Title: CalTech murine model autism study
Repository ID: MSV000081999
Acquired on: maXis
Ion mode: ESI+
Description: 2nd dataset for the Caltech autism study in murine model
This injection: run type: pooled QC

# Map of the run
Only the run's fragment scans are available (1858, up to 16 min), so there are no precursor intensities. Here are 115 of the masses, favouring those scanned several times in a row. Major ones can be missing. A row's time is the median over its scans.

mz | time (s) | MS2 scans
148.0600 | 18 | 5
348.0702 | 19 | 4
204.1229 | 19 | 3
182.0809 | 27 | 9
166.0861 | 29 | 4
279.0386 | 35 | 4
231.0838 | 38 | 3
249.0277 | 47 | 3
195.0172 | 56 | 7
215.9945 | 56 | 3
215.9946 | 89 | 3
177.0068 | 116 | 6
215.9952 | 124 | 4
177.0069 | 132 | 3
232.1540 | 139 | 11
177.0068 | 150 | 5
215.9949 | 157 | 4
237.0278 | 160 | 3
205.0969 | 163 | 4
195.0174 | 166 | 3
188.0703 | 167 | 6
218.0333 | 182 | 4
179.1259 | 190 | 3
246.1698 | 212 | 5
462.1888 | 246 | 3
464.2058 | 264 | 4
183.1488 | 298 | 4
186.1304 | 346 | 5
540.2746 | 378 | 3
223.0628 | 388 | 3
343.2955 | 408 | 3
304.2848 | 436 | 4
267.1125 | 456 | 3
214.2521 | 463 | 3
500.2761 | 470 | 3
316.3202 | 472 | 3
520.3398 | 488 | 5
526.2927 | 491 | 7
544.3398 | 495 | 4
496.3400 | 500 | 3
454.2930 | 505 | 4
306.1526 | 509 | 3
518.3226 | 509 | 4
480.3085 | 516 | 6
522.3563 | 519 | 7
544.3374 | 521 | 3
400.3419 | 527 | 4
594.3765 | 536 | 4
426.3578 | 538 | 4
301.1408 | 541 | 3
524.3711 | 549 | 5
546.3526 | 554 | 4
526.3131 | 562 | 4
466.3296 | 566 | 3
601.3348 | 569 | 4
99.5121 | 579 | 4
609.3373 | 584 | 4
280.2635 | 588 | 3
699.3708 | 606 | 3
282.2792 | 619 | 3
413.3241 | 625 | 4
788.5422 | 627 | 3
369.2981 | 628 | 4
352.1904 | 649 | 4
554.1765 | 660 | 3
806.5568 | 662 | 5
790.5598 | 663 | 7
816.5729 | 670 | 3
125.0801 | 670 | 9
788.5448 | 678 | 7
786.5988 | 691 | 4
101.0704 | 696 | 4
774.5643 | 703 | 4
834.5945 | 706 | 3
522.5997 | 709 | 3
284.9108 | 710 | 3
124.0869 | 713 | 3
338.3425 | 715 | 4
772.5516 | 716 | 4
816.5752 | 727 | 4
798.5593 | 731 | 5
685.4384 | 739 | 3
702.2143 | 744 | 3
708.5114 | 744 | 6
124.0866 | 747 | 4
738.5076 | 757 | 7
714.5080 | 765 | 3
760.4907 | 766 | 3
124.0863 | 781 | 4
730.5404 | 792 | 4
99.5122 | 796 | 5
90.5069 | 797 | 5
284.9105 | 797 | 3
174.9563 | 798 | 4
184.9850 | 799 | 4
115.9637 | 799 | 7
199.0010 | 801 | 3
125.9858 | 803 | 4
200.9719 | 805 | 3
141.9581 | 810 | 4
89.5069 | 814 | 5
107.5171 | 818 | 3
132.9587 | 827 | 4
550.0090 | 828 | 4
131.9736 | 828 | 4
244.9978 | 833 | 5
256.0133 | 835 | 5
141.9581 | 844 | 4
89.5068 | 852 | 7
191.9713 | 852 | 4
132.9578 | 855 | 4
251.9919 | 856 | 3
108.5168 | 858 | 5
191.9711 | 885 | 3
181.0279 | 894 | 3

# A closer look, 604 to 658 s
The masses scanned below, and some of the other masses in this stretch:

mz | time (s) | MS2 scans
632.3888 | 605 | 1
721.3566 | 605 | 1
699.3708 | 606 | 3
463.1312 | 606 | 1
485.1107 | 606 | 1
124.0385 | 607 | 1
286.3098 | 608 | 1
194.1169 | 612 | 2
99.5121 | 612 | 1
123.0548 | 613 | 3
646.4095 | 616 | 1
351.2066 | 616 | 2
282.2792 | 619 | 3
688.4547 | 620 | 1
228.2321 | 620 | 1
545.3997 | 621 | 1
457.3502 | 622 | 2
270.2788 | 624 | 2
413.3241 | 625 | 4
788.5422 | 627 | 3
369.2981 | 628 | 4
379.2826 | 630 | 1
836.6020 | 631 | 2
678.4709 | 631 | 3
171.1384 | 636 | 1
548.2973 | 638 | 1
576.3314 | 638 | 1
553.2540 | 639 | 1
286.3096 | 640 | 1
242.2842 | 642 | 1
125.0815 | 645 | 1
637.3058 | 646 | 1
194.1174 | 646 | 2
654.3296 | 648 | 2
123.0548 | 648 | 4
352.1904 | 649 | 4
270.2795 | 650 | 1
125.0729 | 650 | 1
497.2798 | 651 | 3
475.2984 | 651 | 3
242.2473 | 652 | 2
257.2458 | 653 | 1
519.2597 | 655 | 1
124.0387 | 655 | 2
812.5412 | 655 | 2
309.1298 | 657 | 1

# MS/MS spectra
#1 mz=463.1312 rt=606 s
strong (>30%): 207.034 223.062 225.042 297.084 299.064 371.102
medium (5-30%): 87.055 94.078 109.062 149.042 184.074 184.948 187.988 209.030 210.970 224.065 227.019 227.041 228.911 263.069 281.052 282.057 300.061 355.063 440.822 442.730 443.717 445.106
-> No formula scored well. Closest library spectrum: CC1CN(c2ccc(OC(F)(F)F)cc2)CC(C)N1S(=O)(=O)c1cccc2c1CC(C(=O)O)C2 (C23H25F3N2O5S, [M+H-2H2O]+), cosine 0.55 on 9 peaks; too weak to name it.

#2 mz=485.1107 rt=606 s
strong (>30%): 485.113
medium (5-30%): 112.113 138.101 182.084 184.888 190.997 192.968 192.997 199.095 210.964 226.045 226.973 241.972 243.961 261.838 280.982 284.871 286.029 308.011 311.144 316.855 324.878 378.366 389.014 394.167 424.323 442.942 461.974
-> Ion formula probably C23H21F3N2NaO3S+. Another ion of the same compound would help confirm this. Confidence 0.71.
Assigned peaks: 112.113 C7H14N+; 182.084 C6H16NO3S+; 192.997 C7HF3N2Na+; 389.014 C16H9F3N2NaO3S+ (loss of C7H12); 485.113 C23H21F3N2NaO3S+ precursor

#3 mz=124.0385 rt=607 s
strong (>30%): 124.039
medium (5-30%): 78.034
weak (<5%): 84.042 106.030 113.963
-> C6H6NO2+; most likely C6H5NO2 as [M+H]+. No structure assigned. Confidence 0.92.
Candidates for C6H5NO2 [M+H]+, with the chance of each: Picolinic acid, O=C(O)c1ccccn1, p=48%; something else, p=52%
Assigned peaks: 78.034 C5H4N+ (loss of CH2O2); 106.030 C6H4NO+ (loss of H2O); 124.039 C6H6NO2+ precursor

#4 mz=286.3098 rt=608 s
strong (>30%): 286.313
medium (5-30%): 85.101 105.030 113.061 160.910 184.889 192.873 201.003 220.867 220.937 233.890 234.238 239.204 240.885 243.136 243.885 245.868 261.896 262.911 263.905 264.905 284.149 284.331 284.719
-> No formula scored well. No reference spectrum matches.

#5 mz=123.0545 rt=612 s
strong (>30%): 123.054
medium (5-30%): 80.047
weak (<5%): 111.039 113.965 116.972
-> Ion formula probably C6H7N2O+.

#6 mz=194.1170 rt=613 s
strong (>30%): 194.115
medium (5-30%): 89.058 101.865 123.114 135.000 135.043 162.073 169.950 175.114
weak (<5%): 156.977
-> Losses from the precursor: C3H9N to 135.043. No formula scored well. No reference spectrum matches.

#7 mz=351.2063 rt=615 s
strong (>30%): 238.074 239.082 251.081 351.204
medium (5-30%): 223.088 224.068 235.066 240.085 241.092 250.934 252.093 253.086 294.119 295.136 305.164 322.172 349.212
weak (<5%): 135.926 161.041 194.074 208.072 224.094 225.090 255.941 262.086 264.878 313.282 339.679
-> C22H27N2O2+; most likely C22H26N2O2 as [M+H]+. No structure assigned. Confidence 0.92. Likely class: Anthracenes.
Candidates for C22H26N2O2 [M+H]+, with the chance of each: 1-amino-4-(octylamino)anthracene-9,10-dione, CCCCCCCCNc1ccc(N)c2c1C(=O)c1ccccc1C2=O, p=6%; 1,4-Bis(butylamino)anthracene-9,10-dione, CCCCNc1ccc(NCCCC)c2c1C(=O)c1ccccc1C2=O, p=4%; 1,5-bis(butylamino)anthracene-9,10-dione, CCCCNc1cccc2c1C(=O)c1cccc(NCCCC)c1C2=O, p=4%; something else, p=86%
Assigned peaks: 223.088 C14H11N2O+; 239.082 C14H11N2O2+; 251.081 C15H11N2O2+; 305.164 C20H21N2O+ (loss of C2H6O); 351.204 C22H27N2O2+ precursor

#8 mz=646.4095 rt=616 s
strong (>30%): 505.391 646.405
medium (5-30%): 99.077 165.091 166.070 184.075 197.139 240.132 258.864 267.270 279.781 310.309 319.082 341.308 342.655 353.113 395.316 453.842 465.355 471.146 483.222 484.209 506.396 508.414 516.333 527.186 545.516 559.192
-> Ion formula probably C33H61NO9P+. Confidence 0.90. Likely class: Glycerophospholipids. A better scan would help confirm this.
Assigned peaks: 165.091 C10H13O2+; 166.070 C5H12NO5+; 184.075 C12H10NO+; 310.309 C20H40NO+; 353.113 C17H22O6P+; 395.316 C24H43O4+; 465.355 C28H49O5+; 505.391 C31H53O5+; 516.333 C30H46NO6+; 646.405 C33H61NO9P+ precursor

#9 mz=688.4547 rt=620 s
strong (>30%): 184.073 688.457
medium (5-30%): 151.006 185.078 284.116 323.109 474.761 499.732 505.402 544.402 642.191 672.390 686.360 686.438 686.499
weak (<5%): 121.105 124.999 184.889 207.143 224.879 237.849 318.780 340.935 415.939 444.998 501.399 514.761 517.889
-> Likely the lipid PS 30:1 (C36H68NO10P, [M+H-H2O]+). Confidence 0.75.
Assigned peaks: 184.073 C5H15NO4P+; 544.402 C33H54NO5+; 688.457 C36H67NO9P+ precursor

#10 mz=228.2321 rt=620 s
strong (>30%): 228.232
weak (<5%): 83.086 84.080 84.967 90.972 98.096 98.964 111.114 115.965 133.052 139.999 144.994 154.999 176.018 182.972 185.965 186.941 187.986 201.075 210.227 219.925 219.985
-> Ion formula probably C14H30NO+. The call may need more than this one scan.

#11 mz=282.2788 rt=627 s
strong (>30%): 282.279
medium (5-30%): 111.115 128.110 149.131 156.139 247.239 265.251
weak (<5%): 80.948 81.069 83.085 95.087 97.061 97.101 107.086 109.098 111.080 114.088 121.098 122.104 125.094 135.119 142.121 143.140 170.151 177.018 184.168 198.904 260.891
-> Composition C18H36NO+; not identified further.

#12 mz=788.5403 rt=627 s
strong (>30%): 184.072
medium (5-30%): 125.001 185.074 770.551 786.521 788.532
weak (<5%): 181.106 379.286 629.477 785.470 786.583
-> A weak lead: PC 34:3;O2, C42H78NO10P, [M+H]+. Confidence 0.58.
Assigned peaks: 125.001 C2H6O4P+; 184.072 C5H15NO4P+

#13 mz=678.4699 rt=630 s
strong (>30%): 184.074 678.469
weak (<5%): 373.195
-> Ion formula probably C35H69NO9P+. Confidence 0.59. Likely class: Glycerophospholipids.
Assigned peaks: 184.074 C5H15NO4P+; 678.469 C35H69NO9P+ precursor

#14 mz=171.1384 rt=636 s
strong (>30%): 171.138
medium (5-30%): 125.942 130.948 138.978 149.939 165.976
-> Ion formula probably C10H19O2+.

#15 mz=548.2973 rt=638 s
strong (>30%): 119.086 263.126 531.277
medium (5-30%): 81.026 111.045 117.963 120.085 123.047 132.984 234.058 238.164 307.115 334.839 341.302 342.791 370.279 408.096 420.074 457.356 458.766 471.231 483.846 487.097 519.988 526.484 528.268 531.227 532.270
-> Ion formula probably C33H42NO6+. A better scan would help confirm this.

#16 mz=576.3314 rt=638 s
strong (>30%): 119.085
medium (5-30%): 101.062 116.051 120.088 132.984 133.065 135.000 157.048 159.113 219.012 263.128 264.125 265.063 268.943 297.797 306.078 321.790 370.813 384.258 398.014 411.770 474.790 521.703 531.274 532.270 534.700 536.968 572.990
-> Losses from the precursor: C2H7N to 531.274. No formula scored well. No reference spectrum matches.

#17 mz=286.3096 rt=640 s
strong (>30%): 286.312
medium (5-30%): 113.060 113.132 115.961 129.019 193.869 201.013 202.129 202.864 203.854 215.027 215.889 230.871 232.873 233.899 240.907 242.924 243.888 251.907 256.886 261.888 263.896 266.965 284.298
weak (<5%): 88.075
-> Ion formula probably C18H40NO+. A better scan would help confirm this.

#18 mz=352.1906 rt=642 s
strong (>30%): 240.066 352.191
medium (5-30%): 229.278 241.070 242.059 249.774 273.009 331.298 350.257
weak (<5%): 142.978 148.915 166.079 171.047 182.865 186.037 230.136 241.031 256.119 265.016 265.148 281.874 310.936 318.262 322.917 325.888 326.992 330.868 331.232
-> Composition C22H26NO3+; not identified further. Confidence 0.93.
Assigned peaks: 240.066 C14H10NO3+; 352.191 C22H26NO3+ precursor

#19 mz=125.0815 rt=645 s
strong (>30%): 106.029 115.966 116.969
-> Reads as inorganic or metal-containing ion. A better scan would help confirm this. Confidence 0.57.

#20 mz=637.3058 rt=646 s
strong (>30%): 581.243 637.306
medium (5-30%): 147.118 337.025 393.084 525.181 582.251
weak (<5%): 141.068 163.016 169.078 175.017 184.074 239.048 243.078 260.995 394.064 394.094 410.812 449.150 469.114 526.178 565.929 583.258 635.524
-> Ion formula probably C33H51O8P2+. Confidence 0.58.
Candidates for C33H50O8P2 [M+H]+, with the chance of each: CC(C)(C)c1ccc(OP2(=O)OCC3(CO2)COP(=O)(Oc2ccc(C(C)(C)C)cc2C(C)(C)C)OC3)c(C(C)(C)C)c1, p=28%; something else, p=72%
Assigned peaks: 163.016 C5H8O4P+; 243.078 C11H16O4P+; 393.084 C15H23O8P2+; 469.114 C21H27O8P2+; 525.181 C25H35O8P2+; 581.243 C29H43O8P2+ (loss of C4H8); 583.258 C29H45O8P2+ (loss of C4H6); 637.306 C33H51O8P2+ precursor

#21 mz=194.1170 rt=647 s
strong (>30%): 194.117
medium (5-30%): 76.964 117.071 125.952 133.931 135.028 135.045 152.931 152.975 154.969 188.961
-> Ion formula probably C11H16NO2+.

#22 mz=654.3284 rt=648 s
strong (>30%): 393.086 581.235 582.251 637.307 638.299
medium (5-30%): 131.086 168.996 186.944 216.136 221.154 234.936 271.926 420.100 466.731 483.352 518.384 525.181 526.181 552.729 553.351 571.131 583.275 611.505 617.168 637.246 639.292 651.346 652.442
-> Ion formula probably C37H44N5O6+.

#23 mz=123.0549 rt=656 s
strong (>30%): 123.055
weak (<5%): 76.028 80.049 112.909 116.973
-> Ion formula probably C6H7N2O+.

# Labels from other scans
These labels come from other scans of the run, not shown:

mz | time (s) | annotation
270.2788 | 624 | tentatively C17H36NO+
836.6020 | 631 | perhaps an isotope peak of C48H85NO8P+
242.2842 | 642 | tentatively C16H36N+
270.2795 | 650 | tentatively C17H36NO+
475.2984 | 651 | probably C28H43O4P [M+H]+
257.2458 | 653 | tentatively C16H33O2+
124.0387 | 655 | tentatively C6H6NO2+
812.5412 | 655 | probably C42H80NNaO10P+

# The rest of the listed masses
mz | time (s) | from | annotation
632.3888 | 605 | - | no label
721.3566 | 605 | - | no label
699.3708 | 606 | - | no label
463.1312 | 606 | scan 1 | no label
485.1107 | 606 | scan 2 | tentatively C23H21F3N2NaO3S+
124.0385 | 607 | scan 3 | probably C6H5NO2 [M+H]+
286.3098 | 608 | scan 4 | no label
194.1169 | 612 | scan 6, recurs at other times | no label (perhaps background, or a peak's tail)
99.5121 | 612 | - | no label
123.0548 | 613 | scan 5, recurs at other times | tentatively C6H7N2O+ (perhaps background, or a peak's tail)
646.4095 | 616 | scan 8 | tentatively C33H61NO9P+
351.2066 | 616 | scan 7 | probably C22H26N2O2 [M+H]+
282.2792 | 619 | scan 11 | probably C18H36NO+
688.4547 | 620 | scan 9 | likely PS 30:1, C36H68NO10P [M+H-H2O]+
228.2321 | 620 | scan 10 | tentatively C14H30NO+
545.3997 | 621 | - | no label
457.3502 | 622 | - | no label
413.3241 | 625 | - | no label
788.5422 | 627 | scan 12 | tentatively PC 34:3;O2, C42H78NO10P [M+H]+
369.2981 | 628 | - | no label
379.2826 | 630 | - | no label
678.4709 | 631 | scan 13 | tentatively C35H69NO9P+
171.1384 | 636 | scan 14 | tentatively C10H19O2+
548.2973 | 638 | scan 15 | tentatively C33H42NO6+
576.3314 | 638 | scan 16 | no label
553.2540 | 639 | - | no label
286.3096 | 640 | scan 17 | tentatively C18H40NO+
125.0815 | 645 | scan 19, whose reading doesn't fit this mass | no label
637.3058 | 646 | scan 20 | tentatively C33H51O8P2+
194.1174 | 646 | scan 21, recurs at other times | tentatively C11H16NO2+ (perhaps background, or a peak's tail)
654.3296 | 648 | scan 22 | tentatively C37H44N5O6+
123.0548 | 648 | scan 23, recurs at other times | tentatively C6H7N2O+ (perhaps background, or a peak's tail)
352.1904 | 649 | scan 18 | C22H26NO3+
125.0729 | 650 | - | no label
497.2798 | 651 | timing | probably [M+Na]+ of the molecule that gives 475.2984 (C28H43O4P)
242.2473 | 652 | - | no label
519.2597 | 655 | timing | probably [M+2Na-H]+ of the molecule that gives 475.2984 (C28H43O4P)
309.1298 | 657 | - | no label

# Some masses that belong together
- At 651 s, 3 masses probably come from one molecule, C28H43O4P: 475.2984 [M+H]+, 497.2798 [M+Na]+ and 519.2597 [M+2Na-H]+.